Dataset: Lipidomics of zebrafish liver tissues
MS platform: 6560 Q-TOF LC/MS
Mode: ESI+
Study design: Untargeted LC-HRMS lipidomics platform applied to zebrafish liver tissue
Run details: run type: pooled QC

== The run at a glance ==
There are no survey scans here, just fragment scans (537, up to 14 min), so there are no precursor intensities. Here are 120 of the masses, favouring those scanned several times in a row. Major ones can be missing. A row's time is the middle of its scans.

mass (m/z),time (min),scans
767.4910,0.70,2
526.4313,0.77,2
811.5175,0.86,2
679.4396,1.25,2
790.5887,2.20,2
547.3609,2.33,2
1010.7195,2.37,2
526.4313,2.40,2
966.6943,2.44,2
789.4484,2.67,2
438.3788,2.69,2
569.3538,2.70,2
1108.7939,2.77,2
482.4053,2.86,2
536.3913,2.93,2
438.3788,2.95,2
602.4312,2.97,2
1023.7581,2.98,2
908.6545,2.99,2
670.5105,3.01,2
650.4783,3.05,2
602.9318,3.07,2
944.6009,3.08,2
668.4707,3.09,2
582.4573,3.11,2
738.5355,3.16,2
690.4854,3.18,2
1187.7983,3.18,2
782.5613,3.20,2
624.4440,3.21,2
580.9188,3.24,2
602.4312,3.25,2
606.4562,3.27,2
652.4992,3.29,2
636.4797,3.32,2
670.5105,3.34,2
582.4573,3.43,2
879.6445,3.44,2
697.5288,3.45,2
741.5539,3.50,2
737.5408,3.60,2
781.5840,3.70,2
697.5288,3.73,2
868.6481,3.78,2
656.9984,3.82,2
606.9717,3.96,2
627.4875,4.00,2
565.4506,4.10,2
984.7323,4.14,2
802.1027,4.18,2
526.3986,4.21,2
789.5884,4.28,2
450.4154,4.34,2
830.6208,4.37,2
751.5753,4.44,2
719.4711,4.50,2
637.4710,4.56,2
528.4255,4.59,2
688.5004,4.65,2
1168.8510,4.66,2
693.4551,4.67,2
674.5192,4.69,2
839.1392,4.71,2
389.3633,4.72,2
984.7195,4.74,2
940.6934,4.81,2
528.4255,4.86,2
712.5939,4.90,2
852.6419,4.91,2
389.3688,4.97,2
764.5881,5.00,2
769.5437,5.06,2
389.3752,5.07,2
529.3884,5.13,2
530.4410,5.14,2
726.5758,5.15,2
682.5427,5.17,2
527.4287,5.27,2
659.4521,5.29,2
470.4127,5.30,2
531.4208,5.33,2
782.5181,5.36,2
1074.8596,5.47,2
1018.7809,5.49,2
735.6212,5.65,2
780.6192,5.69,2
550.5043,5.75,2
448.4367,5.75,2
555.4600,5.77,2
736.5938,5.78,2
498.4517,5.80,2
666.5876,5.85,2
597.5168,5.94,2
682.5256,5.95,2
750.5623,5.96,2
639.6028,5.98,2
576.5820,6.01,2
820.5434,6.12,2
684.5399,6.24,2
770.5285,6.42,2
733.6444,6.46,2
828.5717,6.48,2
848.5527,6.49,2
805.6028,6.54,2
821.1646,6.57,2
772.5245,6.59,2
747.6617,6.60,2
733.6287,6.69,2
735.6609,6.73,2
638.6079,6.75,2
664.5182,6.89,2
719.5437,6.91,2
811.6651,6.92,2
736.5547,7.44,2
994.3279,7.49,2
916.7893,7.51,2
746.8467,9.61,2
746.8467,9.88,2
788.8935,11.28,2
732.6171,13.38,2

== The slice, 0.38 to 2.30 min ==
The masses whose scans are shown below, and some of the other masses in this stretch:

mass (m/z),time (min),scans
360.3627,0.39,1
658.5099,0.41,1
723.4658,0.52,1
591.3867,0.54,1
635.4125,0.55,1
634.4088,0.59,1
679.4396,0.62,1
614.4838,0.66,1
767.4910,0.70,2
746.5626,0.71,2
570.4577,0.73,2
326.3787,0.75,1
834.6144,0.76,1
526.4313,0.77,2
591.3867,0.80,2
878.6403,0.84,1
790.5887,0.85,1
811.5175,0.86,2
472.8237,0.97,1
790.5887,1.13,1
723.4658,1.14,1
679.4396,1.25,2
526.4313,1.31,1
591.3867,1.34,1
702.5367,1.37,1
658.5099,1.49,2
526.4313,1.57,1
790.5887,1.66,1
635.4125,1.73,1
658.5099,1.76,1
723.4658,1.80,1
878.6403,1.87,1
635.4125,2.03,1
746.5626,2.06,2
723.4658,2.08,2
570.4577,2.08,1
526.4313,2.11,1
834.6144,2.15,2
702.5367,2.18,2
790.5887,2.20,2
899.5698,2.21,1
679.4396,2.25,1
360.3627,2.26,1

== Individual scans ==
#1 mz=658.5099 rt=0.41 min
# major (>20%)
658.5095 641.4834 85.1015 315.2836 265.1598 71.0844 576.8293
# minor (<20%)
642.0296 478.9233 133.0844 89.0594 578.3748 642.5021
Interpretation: Low-mass fragments fit 89.0594 C4H9O2+, 85.1015 C6H13+, 71.0844 C5H11+.

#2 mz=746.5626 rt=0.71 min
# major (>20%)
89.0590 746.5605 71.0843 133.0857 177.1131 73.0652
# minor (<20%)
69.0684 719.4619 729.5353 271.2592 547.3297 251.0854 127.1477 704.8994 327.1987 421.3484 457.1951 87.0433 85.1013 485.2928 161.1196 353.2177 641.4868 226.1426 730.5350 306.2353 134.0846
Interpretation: Low-mass fragments fit 127.1477 C9H19+, 89.0590 C4H9O2+, 87.0433 C4H7O2+, 85.1013 C6H13+, 73.0652 C4H9O+.

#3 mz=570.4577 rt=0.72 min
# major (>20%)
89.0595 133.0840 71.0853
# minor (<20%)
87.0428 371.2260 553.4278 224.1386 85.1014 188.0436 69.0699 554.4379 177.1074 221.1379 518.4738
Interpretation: C29H64NO9+; most likely C29H60O9 as [M+NH4]+. No structure assigned.
Fragment ions: 69.0699 C5H9+; 71.0853 C5H11+; 85.1014 C6H13+; 89.0595 C4H9O2+; 221.1379 C10H21O5+; 371.2260 C16H35O9+; 553.4278 C29H61O9+ (NH3 lost)
Candidates for C29H60O9 [M+NH4]+, with the chance of each: CCCCCCCCCCCCCOCCOCCOCCOCCOCCOCCOCCOCCO (22%); CCCCCCCCCCCC(C)OCCOCCOCCOCCOCCOCCOCCOCCO (15%); none of these (63%)

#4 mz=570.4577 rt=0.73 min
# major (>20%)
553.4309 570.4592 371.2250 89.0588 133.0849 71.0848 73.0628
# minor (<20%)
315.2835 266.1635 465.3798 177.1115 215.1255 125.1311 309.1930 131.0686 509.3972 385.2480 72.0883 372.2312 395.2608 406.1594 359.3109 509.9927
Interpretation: C29H64NO9+; most likely C29H60O9 as [M+NH4]+. No structure assigned. A better scan would help confirm this.
Fragment ions: 71.0848 C5H11+; 89.0588 C4H9O2+; 133.0849 C6H13O3+; 177.1115 C8H17O4+; 371.2250 C16H35O9+; 465.3798 C25H53O7+; 553.4309 C29H61O9+ (NH3 lost); 570.4592 C29H64NO9+ precursor
Candidates for C29H60O9 [M+NH4]+, with the chance of each: CCCCCCCCCCCCCOCCOCCOCCOCCOCCOCCOCCOCCO (20%); CCCCCCCCCCCC(C)OCCOCCOCCOCCOCCOCCOCCOCCO (13%); none of these (67%)

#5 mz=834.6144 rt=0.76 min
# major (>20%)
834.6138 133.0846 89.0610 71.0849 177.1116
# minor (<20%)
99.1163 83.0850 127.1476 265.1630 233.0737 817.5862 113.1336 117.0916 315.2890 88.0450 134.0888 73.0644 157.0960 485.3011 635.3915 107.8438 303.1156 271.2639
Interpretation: Low-mass fragments fit 127.1476 C9H19+, 117.0916 C6H13O2+, 99.1163 C7H15+, 83.0850 C6H11+, 71.0849 C5H11+.

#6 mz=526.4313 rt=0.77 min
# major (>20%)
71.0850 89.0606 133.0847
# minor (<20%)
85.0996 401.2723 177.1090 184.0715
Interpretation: Tentatively CCCCCCCCCCCCCOCCOCCOCCOCCOCCOCCOCCO or a related isomer (C27H56O8, [M+NH4]+). Likely class: Organooxygen compounds.
Fragment ions: 71.0850 C5H11+
Candidates for C27H56O8 [M+NH4]+, with the chance of each: CCCCCCCCCCCCCOCCOCCOCCOCCOCCOCCOCCO (39%); CC(C)CCCCCCCCCCOCCOCCOCCOCCOCCOCCOCCO (4%); none of these (57%)

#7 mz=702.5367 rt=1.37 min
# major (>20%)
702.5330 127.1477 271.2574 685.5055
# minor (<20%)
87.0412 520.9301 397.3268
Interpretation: Precursor loses NH3 to 685.5055. Low-mass fragments fit 127.1477 C9H19+.

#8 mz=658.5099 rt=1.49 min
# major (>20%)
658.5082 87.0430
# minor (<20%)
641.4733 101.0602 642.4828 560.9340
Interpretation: Tentative composition C40H68NO6+. A better scan would help confirm this.
Fragment ions: 87.0430 C4H7O2+; 101.0602 C5H9O2+; 641.4733 C40H65O6+ (NH3 lost); 642.4828 C40H66O6+•; 658.5082 C40H68NO6+ precursor

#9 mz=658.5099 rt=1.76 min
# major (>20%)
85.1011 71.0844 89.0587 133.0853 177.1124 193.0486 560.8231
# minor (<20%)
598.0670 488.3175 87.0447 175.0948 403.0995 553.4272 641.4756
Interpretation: Tentative composition C40H68NO6+.
Fragment ions: 71.0844 C5H11+; 85.1011 C6H13+; 87.0447 C4H7O2+; 193.0486 C10H9O4+; 641.4756 C40H65O6+ (NH3 lost)

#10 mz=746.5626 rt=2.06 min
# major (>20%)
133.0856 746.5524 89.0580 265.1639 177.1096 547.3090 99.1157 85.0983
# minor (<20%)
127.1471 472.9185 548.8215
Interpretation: Low-mass fragments fit 127.1471 C9H19+, 99.1157 C7H15+.

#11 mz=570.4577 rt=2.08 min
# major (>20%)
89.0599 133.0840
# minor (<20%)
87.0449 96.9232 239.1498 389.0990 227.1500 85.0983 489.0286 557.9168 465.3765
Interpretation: Low-mass fragments fit 89.0599 C4H9O2+, 87.0449 C4H7O2+.

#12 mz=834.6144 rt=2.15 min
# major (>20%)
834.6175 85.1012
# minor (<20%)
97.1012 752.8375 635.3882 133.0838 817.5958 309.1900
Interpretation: Low-mass fragments fit 97.1012 C7H13+, 85.1012 C6H13+.

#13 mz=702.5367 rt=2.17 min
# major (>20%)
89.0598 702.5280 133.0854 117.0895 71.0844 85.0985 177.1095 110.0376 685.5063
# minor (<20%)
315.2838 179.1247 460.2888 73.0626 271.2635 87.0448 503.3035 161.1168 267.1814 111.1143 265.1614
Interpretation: Precursor loses NH3 to 685.5063. Low-mass fragments fit 89.0598 C4H9O2+, 87.0448 C4H7O2+, 71.0844 C5H11+.

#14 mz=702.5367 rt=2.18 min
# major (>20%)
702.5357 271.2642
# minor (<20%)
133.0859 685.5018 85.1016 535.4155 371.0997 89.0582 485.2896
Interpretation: Precursor loses NH3 to 685.5018. Low-mass fragments fit 85.1016 C6H13+.

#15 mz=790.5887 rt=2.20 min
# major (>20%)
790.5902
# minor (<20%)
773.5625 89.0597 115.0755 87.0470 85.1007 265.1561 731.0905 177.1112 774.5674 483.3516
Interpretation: Low-mass fragments fit 115.0755 C6H11O2+, 89.0597 C4H9O2+, 85.1007 C6H13+.

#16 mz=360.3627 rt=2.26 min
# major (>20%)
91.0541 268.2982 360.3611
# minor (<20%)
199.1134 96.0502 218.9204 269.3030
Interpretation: Cetalkonium, CCCCCCCCCCCCCCCC[N+](C)(C)Cc1ccccc1 or a close isomer (C25H46N, [M]+). Likely class: Benzene and substituted derivatives.
Fragment ions: 91.0541 C7H7+; 268.2982 C18H38N+ (C7H8 lost); 360.3611 C25H46N+ precursor

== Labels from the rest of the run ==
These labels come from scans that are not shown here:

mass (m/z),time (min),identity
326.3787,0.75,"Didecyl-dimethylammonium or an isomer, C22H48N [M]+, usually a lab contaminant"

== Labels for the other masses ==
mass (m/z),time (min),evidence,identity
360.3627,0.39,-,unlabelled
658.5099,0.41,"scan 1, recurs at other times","unlabelled (perhaps background, or a peak's tail)"
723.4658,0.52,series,"likely an ethoxylated polymer, in a series 44.026 Da apart in neutral mass"
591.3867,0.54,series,"likely an ethoxylated polymer, in a series 44.026 Da apart in neutral mass"
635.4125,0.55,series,"likely an ethoxylated polymer, in a series 44.026 Da apart in neutral mass"
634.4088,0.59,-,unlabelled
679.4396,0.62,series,"likely an ethoxylated polymer, in a series 44.026 Da apart in neutral mass"
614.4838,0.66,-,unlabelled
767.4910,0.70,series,"likely an ethoxylated polymer, in a series 44.026 Da apart in neutral mass"
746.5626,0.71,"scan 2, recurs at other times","unlabelled (perhaps background, or a peak's tail)"
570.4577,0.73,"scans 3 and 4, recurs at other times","probably C29H60O9 [M+NH4]+ (perhaps background, or a peak's tail)"
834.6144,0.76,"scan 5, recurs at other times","unlabelled (perhaps background, or a peak's tail)"
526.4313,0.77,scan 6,"tentatively CCCCCCCCCCCCCOCCOCCOCCOCCOCCOCCOCCO or an isomer, C27H56O8 [M+NH4]+, usually a lab contaminant"
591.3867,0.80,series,"likely an ethoxylated polymer, in a series 44.026 Da apart in neutral mass"
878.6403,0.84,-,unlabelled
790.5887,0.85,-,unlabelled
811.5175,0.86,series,"likely an ethoxylated polymer, in a series 44.026 Da apart in neutral mass"
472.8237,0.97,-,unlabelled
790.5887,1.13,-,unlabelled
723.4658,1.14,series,"likely an ethoxylated polymer, in a series 44.026 Da apart in neutral mass"
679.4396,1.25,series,"likely an ethoxylated polymer, in a series 44.026 Da apart in neutral mass"
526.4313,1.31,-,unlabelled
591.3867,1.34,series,"likely an ethoxylated polymer, in a series 44.026 Da apart in neutral mass"
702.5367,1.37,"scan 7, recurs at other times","unlabelled (perhaps background, or a peak's tail)"
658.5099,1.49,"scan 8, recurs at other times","tentatively C40H68NO6+ (perhaps background, or a peak's tail)"
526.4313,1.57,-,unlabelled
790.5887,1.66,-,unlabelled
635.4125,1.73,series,"likely an ethoxylated polymer, in a series 44.026 Da apart in neutral mass"
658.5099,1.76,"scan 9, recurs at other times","tentatively C40H68NO6+ (perhaps background, or a peak's tail)"
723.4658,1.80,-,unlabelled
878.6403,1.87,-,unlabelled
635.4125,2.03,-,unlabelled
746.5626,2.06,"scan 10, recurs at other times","unlabelled (perhaps background, or a peak's tail)"
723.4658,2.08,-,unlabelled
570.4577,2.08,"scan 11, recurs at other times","unlabelled (perhaps background, or a peak's tail)"
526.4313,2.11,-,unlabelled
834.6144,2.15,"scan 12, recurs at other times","unlabelled (perhaps background, or a peak's tail)"
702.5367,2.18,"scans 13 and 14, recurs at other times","unlabelled (perhaps background, or a peak's tail)"
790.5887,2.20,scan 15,unlabelled
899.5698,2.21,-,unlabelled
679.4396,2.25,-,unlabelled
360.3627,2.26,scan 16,"Cetalkonium or an isomer, C25H46N [M]+, usually a lab contaminant"